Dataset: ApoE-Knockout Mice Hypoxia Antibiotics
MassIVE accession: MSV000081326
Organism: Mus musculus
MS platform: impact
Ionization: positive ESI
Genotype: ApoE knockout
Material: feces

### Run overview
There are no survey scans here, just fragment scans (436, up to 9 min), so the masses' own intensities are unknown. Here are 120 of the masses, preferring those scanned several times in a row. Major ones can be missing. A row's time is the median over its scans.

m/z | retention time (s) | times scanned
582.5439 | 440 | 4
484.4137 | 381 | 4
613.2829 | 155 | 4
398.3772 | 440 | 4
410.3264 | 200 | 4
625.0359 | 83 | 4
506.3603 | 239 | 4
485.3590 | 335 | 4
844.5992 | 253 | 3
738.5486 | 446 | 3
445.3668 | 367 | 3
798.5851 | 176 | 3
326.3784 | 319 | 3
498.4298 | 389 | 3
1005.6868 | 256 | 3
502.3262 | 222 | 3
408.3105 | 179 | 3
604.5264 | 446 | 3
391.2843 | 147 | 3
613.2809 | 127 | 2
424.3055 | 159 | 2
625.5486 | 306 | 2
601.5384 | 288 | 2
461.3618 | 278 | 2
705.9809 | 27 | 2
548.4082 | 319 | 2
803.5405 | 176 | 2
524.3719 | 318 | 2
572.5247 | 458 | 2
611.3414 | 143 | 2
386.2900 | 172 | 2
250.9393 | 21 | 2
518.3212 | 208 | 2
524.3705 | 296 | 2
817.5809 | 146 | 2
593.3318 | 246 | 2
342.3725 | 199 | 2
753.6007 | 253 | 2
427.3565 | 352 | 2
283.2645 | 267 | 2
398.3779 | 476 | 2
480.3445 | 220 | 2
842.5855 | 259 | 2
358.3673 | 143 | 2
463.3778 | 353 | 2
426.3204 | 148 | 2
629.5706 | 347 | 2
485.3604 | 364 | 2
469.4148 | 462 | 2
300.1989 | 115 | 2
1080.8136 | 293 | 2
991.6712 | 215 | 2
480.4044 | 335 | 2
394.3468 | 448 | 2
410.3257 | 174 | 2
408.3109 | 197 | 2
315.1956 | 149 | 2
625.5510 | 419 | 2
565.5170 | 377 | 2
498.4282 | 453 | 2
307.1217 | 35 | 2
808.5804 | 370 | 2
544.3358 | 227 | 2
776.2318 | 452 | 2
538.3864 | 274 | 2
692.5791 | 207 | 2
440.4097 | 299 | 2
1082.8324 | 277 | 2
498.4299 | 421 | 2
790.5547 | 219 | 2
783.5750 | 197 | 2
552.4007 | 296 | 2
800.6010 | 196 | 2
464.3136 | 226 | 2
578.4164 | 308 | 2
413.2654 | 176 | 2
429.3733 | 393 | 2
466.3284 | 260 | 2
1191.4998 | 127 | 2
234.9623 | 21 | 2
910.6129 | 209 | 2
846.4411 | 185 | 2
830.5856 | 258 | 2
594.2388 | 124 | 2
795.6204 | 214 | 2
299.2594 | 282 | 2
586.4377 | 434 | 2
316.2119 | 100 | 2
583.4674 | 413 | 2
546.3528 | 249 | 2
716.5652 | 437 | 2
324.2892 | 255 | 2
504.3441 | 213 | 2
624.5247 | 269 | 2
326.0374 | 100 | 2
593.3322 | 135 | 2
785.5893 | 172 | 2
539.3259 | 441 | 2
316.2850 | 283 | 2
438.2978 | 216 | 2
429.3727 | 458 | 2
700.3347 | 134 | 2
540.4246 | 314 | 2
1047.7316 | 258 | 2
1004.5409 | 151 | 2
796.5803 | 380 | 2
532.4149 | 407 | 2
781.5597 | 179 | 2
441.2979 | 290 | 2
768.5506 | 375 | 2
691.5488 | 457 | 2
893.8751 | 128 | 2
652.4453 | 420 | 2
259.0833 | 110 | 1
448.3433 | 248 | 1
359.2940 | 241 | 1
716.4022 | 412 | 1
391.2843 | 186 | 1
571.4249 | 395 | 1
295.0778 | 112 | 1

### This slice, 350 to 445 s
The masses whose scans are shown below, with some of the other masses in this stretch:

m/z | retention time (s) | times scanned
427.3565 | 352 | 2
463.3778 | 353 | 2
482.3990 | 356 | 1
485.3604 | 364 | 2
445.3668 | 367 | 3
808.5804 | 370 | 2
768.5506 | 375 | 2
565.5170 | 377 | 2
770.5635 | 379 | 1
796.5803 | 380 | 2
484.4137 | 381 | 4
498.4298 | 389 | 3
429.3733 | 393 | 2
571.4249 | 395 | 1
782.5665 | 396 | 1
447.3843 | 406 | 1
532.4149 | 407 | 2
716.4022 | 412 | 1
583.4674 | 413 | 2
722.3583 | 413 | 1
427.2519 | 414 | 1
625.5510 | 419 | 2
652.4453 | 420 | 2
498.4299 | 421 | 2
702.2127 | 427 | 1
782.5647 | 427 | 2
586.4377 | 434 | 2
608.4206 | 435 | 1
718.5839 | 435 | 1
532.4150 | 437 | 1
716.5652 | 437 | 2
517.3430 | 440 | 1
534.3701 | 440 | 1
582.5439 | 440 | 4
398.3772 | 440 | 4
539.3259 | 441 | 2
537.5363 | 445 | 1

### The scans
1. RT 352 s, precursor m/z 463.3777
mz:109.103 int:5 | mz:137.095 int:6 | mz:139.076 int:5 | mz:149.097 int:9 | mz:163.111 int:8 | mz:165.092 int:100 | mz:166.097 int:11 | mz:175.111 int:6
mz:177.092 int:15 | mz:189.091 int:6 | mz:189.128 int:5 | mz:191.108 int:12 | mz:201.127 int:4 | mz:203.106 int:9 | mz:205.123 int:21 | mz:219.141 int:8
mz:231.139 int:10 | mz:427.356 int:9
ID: Likely formula C29H50O4 ([M+H]+, ion C29H51O4+). Confidence 0.96. Class: Prenol lipids.
Peaks: 427.356 C29H47O2+ (2 H2O lost); 231.139 C15H19O2+; 219.141 C14H19O2+; 205.123 C13H17O2+; 203.106 C13H15O2+; 201.127 C14H17O+; 191.108 C12H15O2+; 189.128 C13H17O+; 189.091 C12H13O2+; 177.092 C11H13O2+; 175.111 C12H15O+; 165.092 C10H13O2+; 163.111 C11H15O+; 149.097 C10H13O+; 139.076 C8H11O2+; 137.095 C9H13O+
Chance of each structure for C29H50O4 [M+H]+: Cc1c(C)c2c(c(C)c1O)CCC(C)(CCCC(C)CCCC(C)(O)CCCC(C)(C)O)O2 (22%); Cc1c(C)c2c(c(C)c1O)CCC(C)(CCCC(C)CC(O)CC(C)CCCC(C)(C)O)O2 (5%); CC1=C(C)C(=O)C(CCC(C)(O)CCCC(C)CCCC(C)CCCC(C)CO)=C(C)C1=O (4%); other (69%)

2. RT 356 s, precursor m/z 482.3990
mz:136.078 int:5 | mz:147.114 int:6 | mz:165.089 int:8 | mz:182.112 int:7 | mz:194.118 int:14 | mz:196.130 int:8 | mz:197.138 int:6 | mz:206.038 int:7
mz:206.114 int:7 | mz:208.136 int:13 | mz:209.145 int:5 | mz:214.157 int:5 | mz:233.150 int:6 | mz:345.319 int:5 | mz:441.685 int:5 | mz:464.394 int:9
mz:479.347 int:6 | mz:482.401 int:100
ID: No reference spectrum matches. Formula: undetermined. Mass differences fit H2O to 464.394.

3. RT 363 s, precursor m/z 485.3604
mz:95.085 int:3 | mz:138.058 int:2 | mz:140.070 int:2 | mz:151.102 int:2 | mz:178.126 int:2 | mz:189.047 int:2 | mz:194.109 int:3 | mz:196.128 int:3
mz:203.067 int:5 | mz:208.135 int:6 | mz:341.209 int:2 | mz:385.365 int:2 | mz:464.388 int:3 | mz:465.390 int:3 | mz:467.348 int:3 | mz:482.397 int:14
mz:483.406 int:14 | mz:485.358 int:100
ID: The ion is C29H50NaO4+. This ion alone may not settle the call.

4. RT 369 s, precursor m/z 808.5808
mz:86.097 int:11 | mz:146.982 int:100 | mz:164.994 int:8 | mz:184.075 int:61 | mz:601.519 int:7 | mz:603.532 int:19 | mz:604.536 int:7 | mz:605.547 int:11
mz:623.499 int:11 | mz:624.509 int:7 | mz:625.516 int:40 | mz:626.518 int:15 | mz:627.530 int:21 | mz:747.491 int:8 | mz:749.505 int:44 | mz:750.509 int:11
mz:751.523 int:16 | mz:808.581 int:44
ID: Tentatively the lipid PC 36:2 (C44H84NO8P, [M+Na]+). This scan alone may not settle the call. Confidence 0.55.
Peaks: 808.581 C44H84NNaO8P+ (precursor); 751.523 C41H77NaO8P+ (C3H7N lost); 749.505 C41H75NaO8P+ (C3H9N lost); 146.982 C2H5NaO4P+; 86.097 C5H12N+

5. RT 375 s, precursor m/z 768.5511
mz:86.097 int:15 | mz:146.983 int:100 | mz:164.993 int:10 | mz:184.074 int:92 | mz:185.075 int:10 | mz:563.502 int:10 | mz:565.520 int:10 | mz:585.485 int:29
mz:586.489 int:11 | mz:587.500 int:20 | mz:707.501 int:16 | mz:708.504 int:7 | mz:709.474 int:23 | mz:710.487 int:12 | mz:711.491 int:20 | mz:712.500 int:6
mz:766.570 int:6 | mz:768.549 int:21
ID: Ion formula probably C43H79NO8P+. Confidence 0.52. Class: Glycerophospholipids.
Peaks: 768.549 C43H79NO8P+ (precursor); 712.500 C39H71NO8P+ (C4H8 lost); 707.501 C41H72O7P+ (C2H7NO lost); 565.520 C36H69O4+; 184.074 C5H15NO4P+; 86.097 C5H12N+

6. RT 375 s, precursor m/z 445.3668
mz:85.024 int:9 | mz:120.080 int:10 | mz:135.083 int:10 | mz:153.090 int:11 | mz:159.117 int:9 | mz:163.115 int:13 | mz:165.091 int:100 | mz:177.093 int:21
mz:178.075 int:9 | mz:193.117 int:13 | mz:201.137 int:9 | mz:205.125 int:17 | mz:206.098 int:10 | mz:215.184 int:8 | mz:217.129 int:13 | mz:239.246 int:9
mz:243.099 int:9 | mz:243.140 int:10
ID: Ion formula probably C29H49O3+. Confidence 0.78.
Peaks: 243.140 C16H19O2+; 205.125 C13H17O2+; 177.093 C11H13O2+; 165.091 C10H13O2+; 159.117 C12H15+; 153.090 C9H13O2+

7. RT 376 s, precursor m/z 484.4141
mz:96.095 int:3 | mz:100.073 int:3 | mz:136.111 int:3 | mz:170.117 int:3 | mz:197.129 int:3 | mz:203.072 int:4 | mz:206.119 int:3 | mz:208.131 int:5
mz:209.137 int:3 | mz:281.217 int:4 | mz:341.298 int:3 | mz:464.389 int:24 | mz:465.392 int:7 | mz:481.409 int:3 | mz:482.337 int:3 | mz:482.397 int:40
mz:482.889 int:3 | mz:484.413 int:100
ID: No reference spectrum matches. Ranked ion formulas (unconfirmed): C32H54NO2+ 0.93. If right, neutral C32H53NO2, [M+H]+. If C32H54NO2+: fragments: 206.119 C12H16NO2+, 170.117 C9H16NO2+, 136.111 C9H14N+.

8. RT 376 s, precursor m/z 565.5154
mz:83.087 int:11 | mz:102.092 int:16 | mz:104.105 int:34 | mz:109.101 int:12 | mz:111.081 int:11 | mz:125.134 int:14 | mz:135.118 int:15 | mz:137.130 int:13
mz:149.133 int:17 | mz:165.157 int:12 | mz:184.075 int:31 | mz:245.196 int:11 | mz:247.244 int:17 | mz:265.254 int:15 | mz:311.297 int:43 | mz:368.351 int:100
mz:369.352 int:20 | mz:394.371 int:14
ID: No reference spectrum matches. Formula: undetermined. Low-mass fragments fit 149.133 C11H17+, 135.118 C10H15+, 125.134 C9H17+, 83.087 C6H11+.

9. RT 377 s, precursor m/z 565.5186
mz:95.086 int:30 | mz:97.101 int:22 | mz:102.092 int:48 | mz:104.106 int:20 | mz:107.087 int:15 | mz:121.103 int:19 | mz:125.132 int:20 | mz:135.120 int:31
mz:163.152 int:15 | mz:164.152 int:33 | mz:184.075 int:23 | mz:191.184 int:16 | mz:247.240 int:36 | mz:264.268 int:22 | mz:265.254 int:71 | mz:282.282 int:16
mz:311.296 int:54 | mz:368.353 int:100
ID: Ion formula probably C36H69O4+. Some main peaks are unassigned, so the spectrum may be mixed.

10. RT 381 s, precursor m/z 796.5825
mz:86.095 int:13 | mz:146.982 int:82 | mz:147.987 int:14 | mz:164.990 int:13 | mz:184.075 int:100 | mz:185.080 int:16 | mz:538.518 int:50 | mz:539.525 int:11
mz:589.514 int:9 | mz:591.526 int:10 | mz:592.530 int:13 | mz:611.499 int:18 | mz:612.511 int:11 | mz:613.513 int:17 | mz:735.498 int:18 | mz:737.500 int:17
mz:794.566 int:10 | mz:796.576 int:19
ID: Ion formula probably C45H83NO8P+.
Peaks: 611.499 C33H72O7P+; 592.530 C37H70NO4+; 539.525 C38H67O+; 538.518 C34H68NO3+; 86.095 C5H12N+

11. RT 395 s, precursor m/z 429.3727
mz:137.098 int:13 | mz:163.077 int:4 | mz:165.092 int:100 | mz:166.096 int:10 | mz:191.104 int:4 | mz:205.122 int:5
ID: Likely formula C29H48O2 ([M+H]+, ion C29H49O2+). Confidence 0.81. Class: Prenol lipids.
Peaks: 205.122 C13H17O2+; 165.092 C10H13O2+; 163.077 C10H11O2+; 137.098 C9H13O+
Chance of each structure for C29H48O2 [M+H]+: Cc1c(C)c2c(c(C)c1O)CCC(C)(C=CCC(C)CCCC(C)CCCC(C)C)O2 (19%); Cc1c(C)c2c(c(C)c1O)CCC(C)(CCCC(C)CCCC(C)CCC1CC1C)O2 (5%); C=C(C)C(CCC(C)CCCC(C)C)CCC1(C)CCc2c(C)c(O)c(C)c(C)c2O1 (4%); CCCCCCCCCCCCCC=CCC1(C)CCc2c(C)c(O)c(C)c(C)c2O1 (3%); other (69%)

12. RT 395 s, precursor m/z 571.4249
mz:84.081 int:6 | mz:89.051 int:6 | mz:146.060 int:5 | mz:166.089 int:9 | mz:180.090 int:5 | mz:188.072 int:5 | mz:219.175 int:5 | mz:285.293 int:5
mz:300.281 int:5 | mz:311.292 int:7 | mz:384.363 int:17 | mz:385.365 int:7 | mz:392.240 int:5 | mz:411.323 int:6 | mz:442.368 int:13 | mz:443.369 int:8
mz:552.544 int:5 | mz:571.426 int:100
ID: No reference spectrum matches. Formula: undetermined. Low-mass fragments fit 84.081 C5H10N+.

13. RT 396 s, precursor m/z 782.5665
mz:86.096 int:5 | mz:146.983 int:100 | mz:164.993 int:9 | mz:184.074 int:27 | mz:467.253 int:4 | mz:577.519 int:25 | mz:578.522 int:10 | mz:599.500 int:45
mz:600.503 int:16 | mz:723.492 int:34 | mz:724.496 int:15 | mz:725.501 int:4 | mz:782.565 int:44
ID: Likely formula C42H82NO8P ([M+Na]+, ion C42H82NNaO8P+). Confidence 0.96.
Peaks: 782.565 C42H82NNaO8P+ (precursor); 723.492 C39H73NaO8P+ (C3H9N lost); 467.253 C23H41NaO6P+; 164.993 C2H7NaO5P+; 146.983 C2H5NaO4P+; 86.096 C5H12N+

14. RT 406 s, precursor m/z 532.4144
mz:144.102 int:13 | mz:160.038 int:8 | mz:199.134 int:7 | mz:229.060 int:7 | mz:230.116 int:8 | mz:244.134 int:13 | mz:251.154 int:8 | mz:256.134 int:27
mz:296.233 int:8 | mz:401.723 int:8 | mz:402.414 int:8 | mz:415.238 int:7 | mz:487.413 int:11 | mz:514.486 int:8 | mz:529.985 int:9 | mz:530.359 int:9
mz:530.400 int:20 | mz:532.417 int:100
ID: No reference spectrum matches. Formula: undetermined.

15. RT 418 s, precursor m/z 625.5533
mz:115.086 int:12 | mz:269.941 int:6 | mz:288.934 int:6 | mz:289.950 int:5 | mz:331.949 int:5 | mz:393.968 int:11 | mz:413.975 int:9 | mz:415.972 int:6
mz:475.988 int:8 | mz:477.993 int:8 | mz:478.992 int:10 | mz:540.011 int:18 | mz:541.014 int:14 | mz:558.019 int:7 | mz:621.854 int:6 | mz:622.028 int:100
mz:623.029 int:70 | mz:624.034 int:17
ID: The ion is C37H73N2O5+. Some main peaks are unassigned, so the spectrum may be mixed.

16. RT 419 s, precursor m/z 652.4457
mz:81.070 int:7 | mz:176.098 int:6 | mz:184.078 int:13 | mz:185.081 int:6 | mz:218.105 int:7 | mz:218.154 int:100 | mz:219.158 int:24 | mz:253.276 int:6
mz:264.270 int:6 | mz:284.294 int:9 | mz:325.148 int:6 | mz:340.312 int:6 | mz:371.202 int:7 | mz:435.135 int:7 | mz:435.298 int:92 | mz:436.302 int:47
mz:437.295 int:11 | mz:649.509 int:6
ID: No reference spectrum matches. Ranked ion formulas (unconfirmed): C33H66NO9S+ 0.23.

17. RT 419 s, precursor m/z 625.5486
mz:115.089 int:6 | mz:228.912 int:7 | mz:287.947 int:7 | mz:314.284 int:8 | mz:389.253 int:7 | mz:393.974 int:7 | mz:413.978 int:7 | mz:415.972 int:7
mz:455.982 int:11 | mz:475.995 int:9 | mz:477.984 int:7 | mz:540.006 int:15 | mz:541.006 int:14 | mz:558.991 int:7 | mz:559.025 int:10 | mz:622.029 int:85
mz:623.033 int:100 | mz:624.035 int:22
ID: The ion is C37H73N2O5+. Some main peaks are unassigned, so the spectrum may be mixed.

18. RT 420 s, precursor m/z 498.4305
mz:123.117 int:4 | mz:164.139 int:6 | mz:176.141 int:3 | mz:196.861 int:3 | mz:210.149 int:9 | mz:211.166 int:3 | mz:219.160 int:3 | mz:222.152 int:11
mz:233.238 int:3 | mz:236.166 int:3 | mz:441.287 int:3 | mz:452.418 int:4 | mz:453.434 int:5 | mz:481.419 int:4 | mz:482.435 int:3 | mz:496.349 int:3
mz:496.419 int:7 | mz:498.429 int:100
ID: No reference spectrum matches. Formula: undetermined. Low-mass fragments fit 164.139 C6H18N3O2+, 123.117 C9H15+.

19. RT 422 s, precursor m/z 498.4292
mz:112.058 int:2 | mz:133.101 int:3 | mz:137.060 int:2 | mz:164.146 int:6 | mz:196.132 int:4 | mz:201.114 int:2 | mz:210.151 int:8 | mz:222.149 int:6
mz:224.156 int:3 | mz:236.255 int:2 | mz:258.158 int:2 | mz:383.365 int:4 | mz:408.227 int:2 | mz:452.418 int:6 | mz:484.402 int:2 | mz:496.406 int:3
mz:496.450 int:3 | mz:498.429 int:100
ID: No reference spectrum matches. Formula: undetermined.

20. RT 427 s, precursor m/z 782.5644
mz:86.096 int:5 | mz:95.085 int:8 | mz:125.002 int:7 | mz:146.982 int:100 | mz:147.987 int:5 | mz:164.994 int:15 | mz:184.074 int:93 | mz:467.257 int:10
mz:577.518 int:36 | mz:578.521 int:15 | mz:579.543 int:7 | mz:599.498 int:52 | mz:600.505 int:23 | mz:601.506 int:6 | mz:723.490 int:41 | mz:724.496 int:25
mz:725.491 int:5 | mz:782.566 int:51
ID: The ion is C42H82NNaO8P+. Confidence 1.00.
Peaks: 782.566 C42H82NNaO8P+ (precursor); 724.496 C38H72NNaO8P+ (C4H10 lost); 723.490 C39H73NaO8P+ (C3H9N lost); 467.257 C23H41NaO6P+; 146.982 C2H5NaO4P+; 95.085 C7H11+; 86.096 C5H12N+

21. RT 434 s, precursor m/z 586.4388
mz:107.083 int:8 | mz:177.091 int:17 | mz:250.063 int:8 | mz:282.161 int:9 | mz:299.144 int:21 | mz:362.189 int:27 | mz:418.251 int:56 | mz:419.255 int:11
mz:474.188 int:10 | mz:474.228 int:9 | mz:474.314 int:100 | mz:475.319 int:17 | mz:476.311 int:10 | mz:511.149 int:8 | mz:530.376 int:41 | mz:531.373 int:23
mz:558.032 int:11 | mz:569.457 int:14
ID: Likely formula C36H60NO3P ([M+H]+, ion C36H61NO3P+). Confidence 0.77. Class: Benzene and substituted derivatives. This scan alone may not settle the call.
Peaks: 530.376 C32H53NO3P+ (C4H8 lost); 474.314 C28H45NO3P+; 418.251 C24H37NO3P+; 362.189 C20H29NO3P+; 250.063 C12H13NO3P+
Chance of each structure for C36H60NO3P [M+H]+: CCCCN(CCCC)P(=O)(Oc1ccc(C(C)(C)C)cc1C(C)(C)C)Oc1ccc(C(C)(C)C)cc1C(C)(C)C (in silico) (9%); CC(C)(C)c1cc(C(C)(C)C)c(OP(N)(=O)Oc2c(C(C)(C)C)cc(C(C)(C)C)cc2C(C)(C)C)c(C(C)(C)C)c1 (in silico) (3%); other (88%)

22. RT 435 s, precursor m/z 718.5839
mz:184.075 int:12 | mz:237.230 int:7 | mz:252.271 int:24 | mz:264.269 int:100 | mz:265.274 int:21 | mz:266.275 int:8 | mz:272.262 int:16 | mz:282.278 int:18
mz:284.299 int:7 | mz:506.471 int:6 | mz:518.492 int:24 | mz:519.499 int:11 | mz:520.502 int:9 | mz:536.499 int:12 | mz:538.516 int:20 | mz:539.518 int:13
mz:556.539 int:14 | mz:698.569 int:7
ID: Likely the lipid HexCer 34:0;O3 (C40H79NO9, [M+H]+). Confidence 0.76.
Peaks: 539.518 C38H67O+; 282.278 C18H36NO+; 272.262 C16H34NO2+; 264.269 C18H34N+; 252.271 C17H34N+; 184.075 C12H10NO+

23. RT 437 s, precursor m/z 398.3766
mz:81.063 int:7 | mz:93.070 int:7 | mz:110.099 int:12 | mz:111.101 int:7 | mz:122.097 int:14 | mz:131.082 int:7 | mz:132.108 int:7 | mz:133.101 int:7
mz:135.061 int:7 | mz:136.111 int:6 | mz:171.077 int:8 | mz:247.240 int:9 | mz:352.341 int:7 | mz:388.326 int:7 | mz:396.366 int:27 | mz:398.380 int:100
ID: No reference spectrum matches. Formula: undetermined. Low-mass fragments fit 122.097 C8H12N+, 93.070 C7H9+.

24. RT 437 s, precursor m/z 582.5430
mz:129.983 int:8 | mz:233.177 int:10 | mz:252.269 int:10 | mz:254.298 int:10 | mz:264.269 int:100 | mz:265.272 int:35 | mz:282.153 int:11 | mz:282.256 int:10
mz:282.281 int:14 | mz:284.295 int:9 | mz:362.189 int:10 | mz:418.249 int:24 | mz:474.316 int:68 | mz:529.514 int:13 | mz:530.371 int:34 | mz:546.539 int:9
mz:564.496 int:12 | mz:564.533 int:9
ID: Tentatively the lipid Cer 36:1;O3 (C36H71NO4, [M+H]+). Some main peaks are unassigned, so the spectrum may be mixed.

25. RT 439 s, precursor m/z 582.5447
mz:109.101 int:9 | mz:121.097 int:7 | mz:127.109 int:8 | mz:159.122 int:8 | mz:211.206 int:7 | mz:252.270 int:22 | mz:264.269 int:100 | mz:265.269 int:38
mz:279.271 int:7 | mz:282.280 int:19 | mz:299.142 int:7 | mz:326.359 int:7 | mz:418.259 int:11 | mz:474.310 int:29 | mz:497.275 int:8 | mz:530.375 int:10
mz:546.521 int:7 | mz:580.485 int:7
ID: Likely the lipid Cer 36:1;O3 (C36H71NO4, [M+H]+). Confidence 0.76.
Peaks: 546.521 C36H68NO2+ (2 H2O lost); 282.280 C18H36NO+; 279.271 C19H35O+; 264.269 C18H34N+; 252.270 C17H34N+; 211.206 C14H27O+; 109.101 C8H13+

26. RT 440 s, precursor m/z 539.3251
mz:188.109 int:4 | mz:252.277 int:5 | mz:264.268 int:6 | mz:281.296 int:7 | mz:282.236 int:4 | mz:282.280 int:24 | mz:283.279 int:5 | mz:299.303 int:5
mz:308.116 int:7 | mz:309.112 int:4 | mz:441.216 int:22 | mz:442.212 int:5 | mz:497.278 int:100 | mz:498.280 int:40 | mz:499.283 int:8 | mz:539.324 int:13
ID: Ion formula probably C31H49NaO4P+. This ion alone may not settle the call. Confidence 0.74.
Peaks: 539.324 C31H49NaO4P+ (precursor); 497.278 C28H43NaO4P+ (C3H6 lost); 441.216 C24H35NaO4P+ (C7H14 lost)

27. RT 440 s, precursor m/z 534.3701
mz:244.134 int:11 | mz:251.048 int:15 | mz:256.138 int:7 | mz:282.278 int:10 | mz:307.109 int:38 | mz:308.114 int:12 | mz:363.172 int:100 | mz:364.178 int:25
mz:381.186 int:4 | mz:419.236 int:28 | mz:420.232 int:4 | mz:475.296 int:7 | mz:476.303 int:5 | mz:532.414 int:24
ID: Likely formula C31H49O4P ([M+NH4]+, ion C31H53NO4P+). Confidence 0.70.
Peaks: 475.296 C28H44O4P+ (C3H9N lost); 420.232 C23H35NO4P+; 419.236 C24H36O4P+; 363.172 C20H28O4P+; 307.109 C16H20O4P+; 282.278 C18H36NO+
Chance of each structure for C31H49O4P [M+NH4]+: CC(C)OP(=O)(Oc1ccc(C(C)(C)C)cc1C(C)(C)C)Oc1ccc(C(C)(C)C)cc1C(C)(C)C (in silico) (9%); CCCOP(=O)(Oc1ccc(C(C)(C)C)cc1C(C)(C)C)Oc1ccc(C(C)(C)C)cc1C(C)(C)C (in silico) (7%); other (84%)

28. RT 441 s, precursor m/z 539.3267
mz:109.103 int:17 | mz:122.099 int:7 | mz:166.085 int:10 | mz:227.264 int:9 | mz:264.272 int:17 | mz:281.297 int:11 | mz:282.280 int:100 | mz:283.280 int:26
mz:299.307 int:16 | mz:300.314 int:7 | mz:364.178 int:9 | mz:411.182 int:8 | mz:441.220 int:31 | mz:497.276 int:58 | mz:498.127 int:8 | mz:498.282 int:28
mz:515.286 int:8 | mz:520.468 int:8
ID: Comes out with scan 27, and the two masses fit one molecule, C31H49O4P, as [M+NH4]+ there and [M+Na]+ here. The ion is then C31H49NaO4P+.

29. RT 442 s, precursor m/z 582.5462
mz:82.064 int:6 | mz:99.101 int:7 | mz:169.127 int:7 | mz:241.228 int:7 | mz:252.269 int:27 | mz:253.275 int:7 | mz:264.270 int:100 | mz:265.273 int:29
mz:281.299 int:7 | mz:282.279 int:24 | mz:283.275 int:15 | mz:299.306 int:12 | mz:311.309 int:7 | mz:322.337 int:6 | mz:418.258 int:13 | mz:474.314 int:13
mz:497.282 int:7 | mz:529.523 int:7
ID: Likely formula C36H71NO4 ([M+H]+, ion C36H72NO4+). Confidence 0.76.
Peaks: 529.523 C33H69O4+ (C3H3N lost); 282.279 C18H36NO+; 264.270 C18H34N+; 252.269 C17H34N+; 82.064 C5H8N+

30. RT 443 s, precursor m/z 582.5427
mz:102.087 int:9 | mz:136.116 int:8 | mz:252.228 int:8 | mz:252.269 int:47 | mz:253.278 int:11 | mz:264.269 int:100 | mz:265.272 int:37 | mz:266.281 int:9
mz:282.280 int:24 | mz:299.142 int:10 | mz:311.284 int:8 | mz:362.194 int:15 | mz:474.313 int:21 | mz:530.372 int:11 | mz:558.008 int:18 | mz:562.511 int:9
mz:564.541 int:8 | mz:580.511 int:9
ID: Likely the lipid Cer 36:1;O3 (C36H71NO4, [M+H]+). Confidence 0.76.
Peaks: 564.541 C36H70NO3+ (H2O lost); 282.280 C18H36NO+; 264.269 C18H34N+; 252.269 C17H34N+

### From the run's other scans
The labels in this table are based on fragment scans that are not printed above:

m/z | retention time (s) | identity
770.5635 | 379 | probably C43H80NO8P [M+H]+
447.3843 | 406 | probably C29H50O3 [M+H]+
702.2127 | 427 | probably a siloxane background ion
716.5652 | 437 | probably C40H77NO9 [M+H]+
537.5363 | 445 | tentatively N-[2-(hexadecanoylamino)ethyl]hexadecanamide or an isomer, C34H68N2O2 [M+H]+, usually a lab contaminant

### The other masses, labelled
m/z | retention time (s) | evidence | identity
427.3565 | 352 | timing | probably [M+H-2H2O]+ of the molecule that gives 463.3778 (C29H50O4)
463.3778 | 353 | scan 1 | probably C29H50O4 [M+H]+
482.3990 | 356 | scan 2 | unassigned
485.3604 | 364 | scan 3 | probably C29H50NaO4+
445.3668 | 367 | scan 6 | tentatively C29H49O3+
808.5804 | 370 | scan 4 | tentatively PC 36:2, C44H84NO8P [M+Na]+
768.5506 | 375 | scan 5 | tentatively C43H79NO8P+
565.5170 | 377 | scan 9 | tentatively C36H69O4+ (the spectrum may be mixed)
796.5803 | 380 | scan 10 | tentatively C45H83NO8P+
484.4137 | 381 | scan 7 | unassigned
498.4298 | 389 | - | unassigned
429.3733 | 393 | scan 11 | probably C29H48O2 [M+H]+
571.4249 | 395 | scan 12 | unassigned
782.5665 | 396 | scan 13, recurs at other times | probably C42H82NO8P [M+Na]+ (perhaps background, or a peak's tail)
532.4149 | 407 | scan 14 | unassigned
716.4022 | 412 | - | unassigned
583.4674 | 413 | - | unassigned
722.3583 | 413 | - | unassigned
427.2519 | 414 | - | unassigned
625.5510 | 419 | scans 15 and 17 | probably C37H73N2O5+ (the spectrum may be mixed)
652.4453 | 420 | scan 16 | unassigned
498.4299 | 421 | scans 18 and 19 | unassigned
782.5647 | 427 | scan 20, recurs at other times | C42H82NNaO8P+ (perhaps background, or a peak's tail)
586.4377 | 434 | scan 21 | probably C36H60NO3P [M+H]+
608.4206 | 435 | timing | probably [M+Na]+ of the molecule that gives 586.4377 (C36H60NO3P)
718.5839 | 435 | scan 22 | likely HexCer 34:0;O3, C40H79NO9 [M+H]+
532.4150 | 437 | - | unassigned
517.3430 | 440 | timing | probably [M+H]+ of the molecule that gives 534.3701 (C31H49O4P)
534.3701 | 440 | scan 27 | probably C31H49O4P [M+NH4]+
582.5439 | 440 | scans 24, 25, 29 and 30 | likely Cer 36:1;O3, C36H71NO4 [M+H]+
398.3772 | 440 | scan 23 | unassigned
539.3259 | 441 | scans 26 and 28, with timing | probably [M+Na]+ of the molecule that gives 534.3701 (C31H49O4P)

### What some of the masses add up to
- At 353 s, 2 masses probably come from one molecule, C29H50O4: 463.3778 [M+H]+ and 427.3565 [M+H-2H2O]+.
- At 434 s, 2 masses probably come from one molecule, C36H60NO3P: 586.4377 [M+H]+ and 608.4206 [M+Na]+.
- At 440 s, 3 masses probably come from one molecule, C31H49O4P: 534.3701 [M+NH4]+, 517.3430 [M+H]+ and 539.3259 [M+Na]+.